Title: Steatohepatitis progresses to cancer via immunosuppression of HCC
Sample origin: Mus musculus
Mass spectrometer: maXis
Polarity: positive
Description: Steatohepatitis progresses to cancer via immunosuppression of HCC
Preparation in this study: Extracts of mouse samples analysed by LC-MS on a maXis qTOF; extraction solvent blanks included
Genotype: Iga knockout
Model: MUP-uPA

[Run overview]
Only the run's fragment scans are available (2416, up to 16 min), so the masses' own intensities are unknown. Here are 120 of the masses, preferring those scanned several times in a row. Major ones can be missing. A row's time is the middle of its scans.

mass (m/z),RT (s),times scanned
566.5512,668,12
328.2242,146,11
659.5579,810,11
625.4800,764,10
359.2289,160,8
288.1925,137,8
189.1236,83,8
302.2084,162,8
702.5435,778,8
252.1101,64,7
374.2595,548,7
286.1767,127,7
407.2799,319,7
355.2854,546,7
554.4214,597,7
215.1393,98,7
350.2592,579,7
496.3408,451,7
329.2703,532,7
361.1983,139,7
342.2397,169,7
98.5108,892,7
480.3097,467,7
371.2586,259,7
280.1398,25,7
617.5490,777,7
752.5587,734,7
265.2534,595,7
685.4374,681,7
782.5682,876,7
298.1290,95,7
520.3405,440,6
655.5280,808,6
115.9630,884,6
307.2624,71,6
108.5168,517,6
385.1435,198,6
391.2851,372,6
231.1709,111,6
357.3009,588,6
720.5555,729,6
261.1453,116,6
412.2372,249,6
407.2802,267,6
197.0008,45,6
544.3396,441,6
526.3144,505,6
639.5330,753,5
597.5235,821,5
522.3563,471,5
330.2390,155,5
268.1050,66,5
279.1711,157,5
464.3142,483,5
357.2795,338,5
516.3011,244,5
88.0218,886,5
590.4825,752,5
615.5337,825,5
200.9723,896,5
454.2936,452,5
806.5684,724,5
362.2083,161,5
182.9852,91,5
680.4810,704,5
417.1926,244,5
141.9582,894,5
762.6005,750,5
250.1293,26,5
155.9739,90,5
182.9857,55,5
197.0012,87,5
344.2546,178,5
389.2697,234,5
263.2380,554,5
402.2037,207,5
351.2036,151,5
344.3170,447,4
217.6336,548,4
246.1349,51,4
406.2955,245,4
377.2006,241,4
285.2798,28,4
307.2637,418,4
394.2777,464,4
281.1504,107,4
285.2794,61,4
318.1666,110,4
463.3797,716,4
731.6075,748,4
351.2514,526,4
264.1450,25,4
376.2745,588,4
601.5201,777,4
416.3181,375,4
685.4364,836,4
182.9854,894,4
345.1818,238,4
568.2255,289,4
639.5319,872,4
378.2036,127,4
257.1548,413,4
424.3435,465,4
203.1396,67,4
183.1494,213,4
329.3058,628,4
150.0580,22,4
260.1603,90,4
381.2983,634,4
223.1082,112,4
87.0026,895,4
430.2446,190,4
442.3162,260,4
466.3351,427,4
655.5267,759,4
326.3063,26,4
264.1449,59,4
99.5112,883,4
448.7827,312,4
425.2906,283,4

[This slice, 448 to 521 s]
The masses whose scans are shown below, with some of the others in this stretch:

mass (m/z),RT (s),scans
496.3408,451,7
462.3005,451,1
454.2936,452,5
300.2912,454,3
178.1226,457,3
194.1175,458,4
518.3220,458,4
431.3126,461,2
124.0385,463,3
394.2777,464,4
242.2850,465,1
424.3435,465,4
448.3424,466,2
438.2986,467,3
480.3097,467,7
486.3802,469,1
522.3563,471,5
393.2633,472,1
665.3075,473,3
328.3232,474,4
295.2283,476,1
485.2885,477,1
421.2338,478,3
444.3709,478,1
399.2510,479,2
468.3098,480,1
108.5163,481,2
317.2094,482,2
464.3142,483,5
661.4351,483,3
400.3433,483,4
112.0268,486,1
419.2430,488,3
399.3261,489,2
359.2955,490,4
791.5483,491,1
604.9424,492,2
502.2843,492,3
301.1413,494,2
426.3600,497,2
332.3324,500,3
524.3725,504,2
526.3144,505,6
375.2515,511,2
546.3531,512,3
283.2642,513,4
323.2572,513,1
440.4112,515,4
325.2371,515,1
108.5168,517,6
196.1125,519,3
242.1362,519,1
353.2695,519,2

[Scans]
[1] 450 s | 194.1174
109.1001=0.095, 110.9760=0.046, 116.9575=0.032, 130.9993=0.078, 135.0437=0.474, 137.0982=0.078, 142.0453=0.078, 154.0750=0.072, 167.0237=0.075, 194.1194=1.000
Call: Neutral losses: C3H9N to 135.0437. Formula candidates: C11H16NO2+ 0.37.

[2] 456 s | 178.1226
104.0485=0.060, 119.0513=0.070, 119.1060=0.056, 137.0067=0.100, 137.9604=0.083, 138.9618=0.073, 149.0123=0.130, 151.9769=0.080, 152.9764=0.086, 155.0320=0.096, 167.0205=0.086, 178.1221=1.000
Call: Ion formula C11H16NO+; adduct and structure open. This scan alone may not settle the call.

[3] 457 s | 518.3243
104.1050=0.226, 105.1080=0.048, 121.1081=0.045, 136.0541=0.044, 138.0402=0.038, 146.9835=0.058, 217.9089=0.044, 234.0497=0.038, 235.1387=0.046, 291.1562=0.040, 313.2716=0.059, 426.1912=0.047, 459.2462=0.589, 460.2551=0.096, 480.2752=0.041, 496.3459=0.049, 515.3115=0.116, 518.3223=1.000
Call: Tentatively the lipid LPC 16:0 (C24H50NO7P, [M+Na]+). (p = 0.59).
Annotated peaks: 146.9835: C4H4O4P+ | 234.0497: C6H14NNaO5P+ | 313.2716: C19H37O3+ | 459.2462: C21H41NaO7P+ (loss of C3H9N) | 518.3223: C24H50NNaO7P+ (precursor)

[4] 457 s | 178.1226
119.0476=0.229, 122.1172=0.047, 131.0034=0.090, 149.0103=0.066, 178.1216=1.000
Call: Ion formula C11H16NO+; adduct and structure open. This scan alone may not settle the call.

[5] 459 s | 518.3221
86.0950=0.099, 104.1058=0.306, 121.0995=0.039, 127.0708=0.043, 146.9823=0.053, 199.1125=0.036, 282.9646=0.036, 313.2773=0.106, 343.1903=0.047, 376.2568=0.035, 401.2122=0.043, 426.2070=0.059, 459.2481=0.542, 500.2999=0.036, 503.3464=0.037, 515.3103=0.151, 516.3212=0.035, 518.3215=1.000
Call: Likely the lipid LPC 16:0 (C24H50NO7P, [M+Na]+). (p = 0.75).
Annotated peaks: 86.0950: C5H12N+ | 104.1058: C5H14NO+ | 146.9823: C2H5NaO4P+ | 199.1125: C14H15O+ | 376.2568: C17H40NNaO4P+ | 459.2481: C21H41NaO7P+ (loss of C3H9N) | 518.3215: C24H50NNaO7P+ (precursor)

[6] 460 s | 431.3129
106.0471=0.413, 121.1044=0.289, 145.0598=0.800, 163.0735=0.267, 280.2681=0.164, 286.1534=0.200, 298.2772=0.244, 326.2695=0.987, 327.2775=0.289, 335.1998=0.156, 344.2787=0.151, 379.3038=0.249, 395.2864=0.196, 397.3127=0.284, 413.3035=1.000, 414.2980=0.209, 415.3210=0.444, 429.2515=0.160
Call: Ion formula probably C22H43N2O6+. This scan alone may not settle the call.

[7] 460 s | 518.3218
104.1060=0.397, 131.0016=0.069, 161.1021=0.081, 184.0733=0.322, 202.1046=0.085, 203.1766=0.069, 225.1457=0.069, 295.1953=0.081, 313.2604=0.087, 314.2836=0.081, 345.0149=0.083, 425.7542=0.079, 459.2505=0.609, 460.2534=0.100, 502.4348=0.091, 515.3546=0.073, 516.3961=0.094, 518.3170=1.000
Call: Likely the lipid LPC 16:0 (C24H50NO7P, [M+Na]+). (p = 0.89).
Annotated peaks: 104.1060: C5H14NO+ | 202.1046: C7H17NNaO4+ | 225.1457: C11H22NaO3+ | 459.2505: C21H41NaO7P+ (loss of C3H9N) | 518.3170: C24H50NNaO7P+ (precursor)

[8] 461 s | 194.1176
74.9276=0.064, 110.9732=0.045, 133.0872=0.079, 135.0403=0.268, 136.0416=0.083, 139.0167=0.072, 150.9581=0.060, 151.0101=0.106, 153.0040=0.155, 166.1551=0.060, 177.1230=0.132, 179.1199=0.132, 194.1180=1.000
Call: Ion formula probably C11H16NO2+.

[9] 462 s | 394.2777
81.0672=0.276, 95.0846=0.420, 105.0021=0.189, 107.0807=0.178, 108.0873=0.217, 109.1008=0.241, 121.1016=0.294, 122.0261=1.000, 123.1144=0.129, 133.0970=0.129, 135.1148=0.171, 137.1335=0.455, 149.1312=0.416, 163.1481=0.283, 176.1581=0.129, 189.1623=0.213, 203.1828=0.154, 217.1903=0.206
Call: Ion formula probably C23H40NO2S+. (p = 0.67).
Annotated peaks: 95.0846: C7H11+ | 109.1008: C8H13+ | 121.1016: C9H13+ | 122.0261: C3H8NO2S+ | 137.1335: C10H17+ | 149.1312: C11H17+ | 163.1481: C12H19+ | 189.1623: C14H21+ | 203.1828: C12H27S+
Candidates for C23H39NO2S [M+H]+, with the chance of each: S-geranylgeranyl-cysteine, CC(C)=CCCC(C)=CCCC(C)=CCCC(C)=CCSCC(N)C(=O)O (0.38) | CC(C)=CCCC(C)=CCC(C=C(C)CCC=C(C)C)OC(=O)C(N)CS (0.05) | CC(C)=CCCC(C)=CCCC(C)=CCCC(C)=CCOC(=O)C(N)CS (0.05) | CC(C)=CCCC(C)=CCN(CC=C(C)CCC=C(C)C)C(CS)C(=O)O (0.04) | not listed (0.48)

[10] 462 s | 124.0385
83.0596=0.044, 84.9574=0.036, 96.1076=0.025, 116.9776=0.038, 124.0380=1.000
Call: Ion formula probably C6H6NO2+. This scan alone may not settle the call.

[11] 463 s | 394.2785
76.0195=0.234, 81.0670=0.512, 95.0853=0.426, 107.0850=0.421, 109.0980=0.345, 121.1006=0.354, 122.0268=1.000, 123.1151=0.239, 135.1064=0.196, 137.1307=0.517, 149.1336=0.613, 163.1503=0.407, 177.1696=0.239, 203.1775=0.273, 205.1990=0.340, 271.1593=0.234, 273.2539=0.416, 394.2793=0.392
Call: Likely formula C23H39NO2S ([M+H]+, ion C23H40NO2S+).

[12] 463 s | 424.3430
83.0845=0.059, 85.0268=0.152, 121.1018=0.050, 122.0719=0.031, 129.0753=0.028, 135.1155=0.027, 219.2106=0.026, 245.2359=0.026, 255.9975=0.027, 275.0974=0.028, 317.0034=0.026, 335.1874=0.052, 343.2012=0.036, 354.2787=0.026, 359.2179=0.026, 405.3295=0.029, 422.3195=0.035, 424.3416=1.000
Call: Ion formula probably C25H46NO4+.

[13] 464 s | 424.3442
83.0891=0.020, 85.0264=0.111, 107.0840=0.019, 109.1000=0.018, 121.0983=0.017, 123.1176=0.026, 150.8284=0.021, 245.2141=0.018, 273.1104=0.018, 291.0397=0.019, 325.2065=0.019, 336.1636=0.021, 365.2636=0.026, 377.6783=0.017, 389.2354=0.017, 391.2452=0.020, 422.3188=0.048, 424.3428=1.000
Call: Ion formula probably C25H46NO4+.

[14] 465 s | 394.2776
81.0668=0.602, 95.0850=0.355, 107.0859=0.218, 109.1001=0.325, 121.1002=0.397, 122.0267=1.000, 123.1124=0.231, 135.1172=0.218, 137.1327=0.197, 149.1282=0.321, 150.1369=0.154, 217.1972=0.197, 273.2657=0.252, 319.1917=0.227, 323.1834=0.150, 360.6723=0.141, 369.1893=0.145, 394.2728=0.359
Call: Ion formula C23H40NO2S+; adduct and structure open. This scan alone may not settle the call.

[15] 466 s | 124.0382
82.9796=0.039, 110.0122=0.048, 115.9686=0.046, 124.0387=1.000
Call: Reads as inorganic or metal-containing ion. This scan alone may not settle the call. (p = 0.51)

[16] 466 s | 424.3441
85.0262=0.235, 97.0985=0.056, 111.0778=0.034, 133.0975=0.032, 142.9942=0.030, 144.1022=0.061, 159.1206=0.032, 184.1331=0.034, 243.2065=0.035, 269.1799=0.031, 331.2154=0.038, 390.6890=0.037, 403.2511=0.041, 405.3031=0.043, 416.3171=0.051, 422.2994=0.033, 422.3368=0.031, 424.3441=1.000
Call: Ion formula C25H46NO4+; adduct and structure open. This scan alone may not settle the call.

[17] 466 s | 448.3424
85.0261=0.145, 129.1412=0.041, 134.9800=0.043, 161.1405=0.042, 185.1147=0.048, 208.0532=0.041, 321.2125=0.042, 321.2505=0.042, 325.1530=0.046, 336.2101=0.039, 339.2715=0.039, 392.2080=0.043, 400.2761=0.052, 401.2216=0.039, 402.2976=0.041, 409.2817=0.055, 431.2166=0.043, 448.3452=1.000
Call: Ion formula C27H46NO4+; adduct and structure open. This scan alone may not settle the call.

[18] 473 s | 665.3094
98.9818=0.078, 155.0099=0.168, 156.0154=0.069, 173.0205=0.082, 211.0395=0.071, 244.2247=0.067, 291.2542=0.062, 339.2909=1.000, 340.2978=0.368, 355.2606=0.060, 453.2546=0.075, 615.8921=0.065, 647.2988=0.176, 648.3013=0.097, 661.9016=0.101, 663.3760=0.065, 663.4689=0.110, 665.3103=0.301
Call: Neutral losses: H2O to 647.2988. Formula candidates: C37H44ClF2N4O3+ 0.50.

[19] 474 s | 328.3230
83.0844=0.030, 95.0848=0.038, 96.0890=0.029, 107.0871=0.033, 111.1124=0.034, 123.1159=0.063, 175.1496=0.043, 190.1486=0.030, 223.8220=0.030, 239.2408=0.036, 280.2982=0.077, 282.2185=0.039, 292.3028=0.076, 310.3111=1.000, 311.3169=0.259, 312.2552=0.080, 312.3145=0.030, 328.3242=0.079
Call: Likely formula C20H41NO2 ([M+H]+, ion C20H42NO2+). (p = 0.80).
Annotated peaks: 123.1159: C9H15+ | 280.2982: C19H38N+ (loss of CH4O2) | 310.3111: C20H40NO+ (loss of H2O) | 328.3242: C20H42NO2+ (precursor)

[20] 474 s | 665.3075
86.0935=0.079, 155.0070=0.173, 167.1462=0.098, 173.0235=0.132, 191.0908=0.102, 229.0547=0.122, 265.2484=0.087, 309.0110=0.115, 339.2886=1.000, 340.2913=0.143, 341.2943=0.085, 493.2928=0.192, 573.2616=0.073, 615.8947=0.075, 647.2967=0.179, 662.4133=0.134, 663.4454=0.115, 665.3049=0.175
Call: Neutral losses: H2O to 647.2967.

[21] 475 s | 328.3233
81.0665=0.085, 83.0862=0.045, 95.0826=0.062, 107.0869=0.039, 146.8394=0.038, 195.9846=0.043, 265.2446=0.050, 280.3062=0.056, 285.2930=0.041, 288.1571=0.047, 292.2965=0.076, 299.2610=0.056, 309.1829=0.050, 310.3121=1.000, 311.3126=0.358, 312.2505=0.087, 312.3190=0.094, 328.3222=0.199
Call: Likely formula C20H41NO2 ([M+H]+, ion C20H42NO2+). (p = 0.80).
Annotated peaks: 83.0862: C6H11+ | 310.3121: C20H40NO+ (loss of H2O) | 328.3222: C20H42NO2+ (precursor)

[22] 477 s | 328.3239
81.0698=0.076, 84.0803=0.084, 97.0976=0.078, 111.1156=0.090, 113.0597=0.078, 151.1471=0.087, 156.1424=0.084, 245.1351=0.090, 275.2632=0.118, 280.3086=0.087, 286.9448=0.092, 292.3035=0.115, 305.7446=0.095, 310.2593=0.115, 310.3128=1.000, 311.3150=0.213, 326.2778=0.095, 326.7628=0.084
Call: Ion formula C20H42NO2+; adduct and structure open. This scan alone may not settle the call.

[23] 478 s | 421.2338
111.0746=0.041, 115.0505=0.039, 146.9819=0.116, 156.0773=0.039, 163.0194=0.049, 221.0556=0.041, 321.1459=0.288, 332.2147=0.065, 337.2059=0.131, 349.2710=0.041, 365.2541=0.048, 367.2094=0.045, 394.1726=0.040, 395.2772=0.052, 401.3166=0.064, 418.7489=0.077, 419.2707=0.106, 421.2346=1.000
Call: Ion formula probably C18H39NaO7P+.

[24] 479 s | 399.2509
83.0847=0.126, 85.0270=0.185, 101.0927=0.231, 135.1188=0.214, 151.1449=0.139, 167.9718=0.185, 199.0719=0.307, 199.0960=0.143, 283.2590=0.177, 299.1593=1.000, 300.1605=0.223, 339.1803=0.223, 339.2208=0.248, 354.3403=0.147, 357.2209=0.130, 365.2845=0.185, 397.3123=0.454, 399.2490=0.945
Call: Tentatively Tri(butoxyethyl)phosphate, CCCCOCCOP(=O)(OCCOCCCC)OCCOCCCC (C18H39O7P, [M+H]+). Much of the strong signal is not assigned to this ion.

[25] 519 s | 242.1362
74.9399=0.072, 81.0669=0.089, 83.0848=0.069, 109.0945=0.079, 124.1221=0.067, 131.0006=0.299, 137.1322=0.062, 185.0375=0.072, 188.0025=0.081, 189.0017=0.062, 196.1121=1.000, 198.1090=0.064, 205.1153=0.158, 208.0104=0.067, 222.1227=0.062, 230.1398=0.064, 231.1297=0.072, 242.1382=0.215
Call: Small ions: 83.0848 C6H11+.

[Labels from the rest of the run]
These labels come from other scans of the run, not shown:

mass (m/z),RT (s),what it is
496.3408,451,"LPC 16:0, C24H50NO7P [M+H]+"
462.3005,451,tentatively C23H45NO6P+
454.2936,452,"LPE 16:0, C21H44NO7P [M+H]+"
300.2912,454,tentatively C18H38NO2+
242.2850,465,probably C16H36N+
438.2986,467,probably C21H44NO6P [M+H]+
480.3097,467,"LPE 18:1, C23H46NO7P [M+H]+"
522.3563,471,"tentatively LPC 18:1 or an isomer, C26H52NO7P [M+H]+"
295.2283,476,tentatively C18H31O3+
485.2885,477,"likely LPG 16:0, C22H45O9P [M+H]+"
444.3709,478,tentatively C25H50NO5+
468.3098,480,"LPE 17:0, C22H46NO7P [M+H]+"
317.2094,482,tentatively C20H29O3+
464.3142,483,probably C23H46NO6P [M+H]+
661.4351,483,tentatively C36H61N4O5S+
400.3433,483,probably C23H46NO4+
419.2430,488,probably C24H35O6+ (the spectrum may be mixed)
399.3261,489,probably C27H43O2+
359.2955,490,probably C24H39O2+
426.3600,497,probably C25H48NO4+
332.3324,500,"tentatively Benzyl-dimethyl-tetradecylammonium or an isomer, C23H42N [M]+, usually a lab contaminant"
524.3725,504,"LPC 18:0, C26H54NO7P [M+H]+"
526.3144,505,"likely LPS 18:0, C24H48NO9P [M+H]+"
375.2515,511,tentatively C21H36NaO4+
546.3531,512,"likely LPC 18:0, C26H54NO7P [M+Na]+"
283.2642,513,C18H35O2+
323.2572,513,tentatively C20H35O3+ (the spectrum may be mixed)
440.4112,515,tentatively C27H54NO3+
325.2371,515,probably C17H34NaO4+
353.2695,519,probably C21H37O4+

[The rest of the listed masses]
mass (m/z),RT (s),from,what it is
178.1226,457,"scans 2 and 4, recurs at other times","probably C11H16NO+ (perhaps background, or a peak's tail)"
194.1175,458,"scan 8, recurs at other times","tentatively C11H16NO2+ (perhaps background, or a peak's tail)"
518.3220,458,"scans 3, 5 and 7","likely LPC 16:0, C24H50NO7P [M+Na]+"
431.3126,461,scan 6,tentatively C22H43N2O6+
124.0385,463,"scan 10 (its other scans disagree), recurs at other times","tentatively C6H6NO2+ (perhaps background, or a peak's tail)"
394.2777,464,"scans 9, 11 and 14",probably C23H39NO2S [M+H]+
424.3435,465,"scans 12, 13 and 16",tentatively C25H46NO4+
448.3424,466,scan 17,probably C27H46NO4+
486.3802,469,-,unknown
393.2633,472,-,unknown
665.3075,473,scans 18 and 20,unknown
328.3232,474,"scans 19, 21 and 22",probably C20H41NO2 [M+H]+
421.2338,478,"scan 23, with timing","probably [M+Na]+ of the molecule that gives 399.2510 (tentatively Tri(butoxyethyl)phosphate), usually a lab contaminant"
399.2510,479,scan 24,"tentatively Tri(butoxyethyl)phosphate, C18H39O7P [M+H]+ (the spectrum may be mixed), usually a lab contaminant"
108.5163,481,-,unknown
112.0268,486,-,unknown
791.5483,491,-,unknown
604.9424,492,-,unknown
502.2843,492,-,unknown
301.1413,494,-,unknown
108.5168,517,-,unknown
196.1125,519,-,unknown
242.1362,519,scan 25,unknown

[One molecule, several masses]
- At 479 s, 2 masses probably come from one molecule, tentatively Tri(butoxyethyl)phosphate (C18H39O7P), usually a lab contaminant: 399.2510 [M+H]+ and 421.2338 [M+Na]+.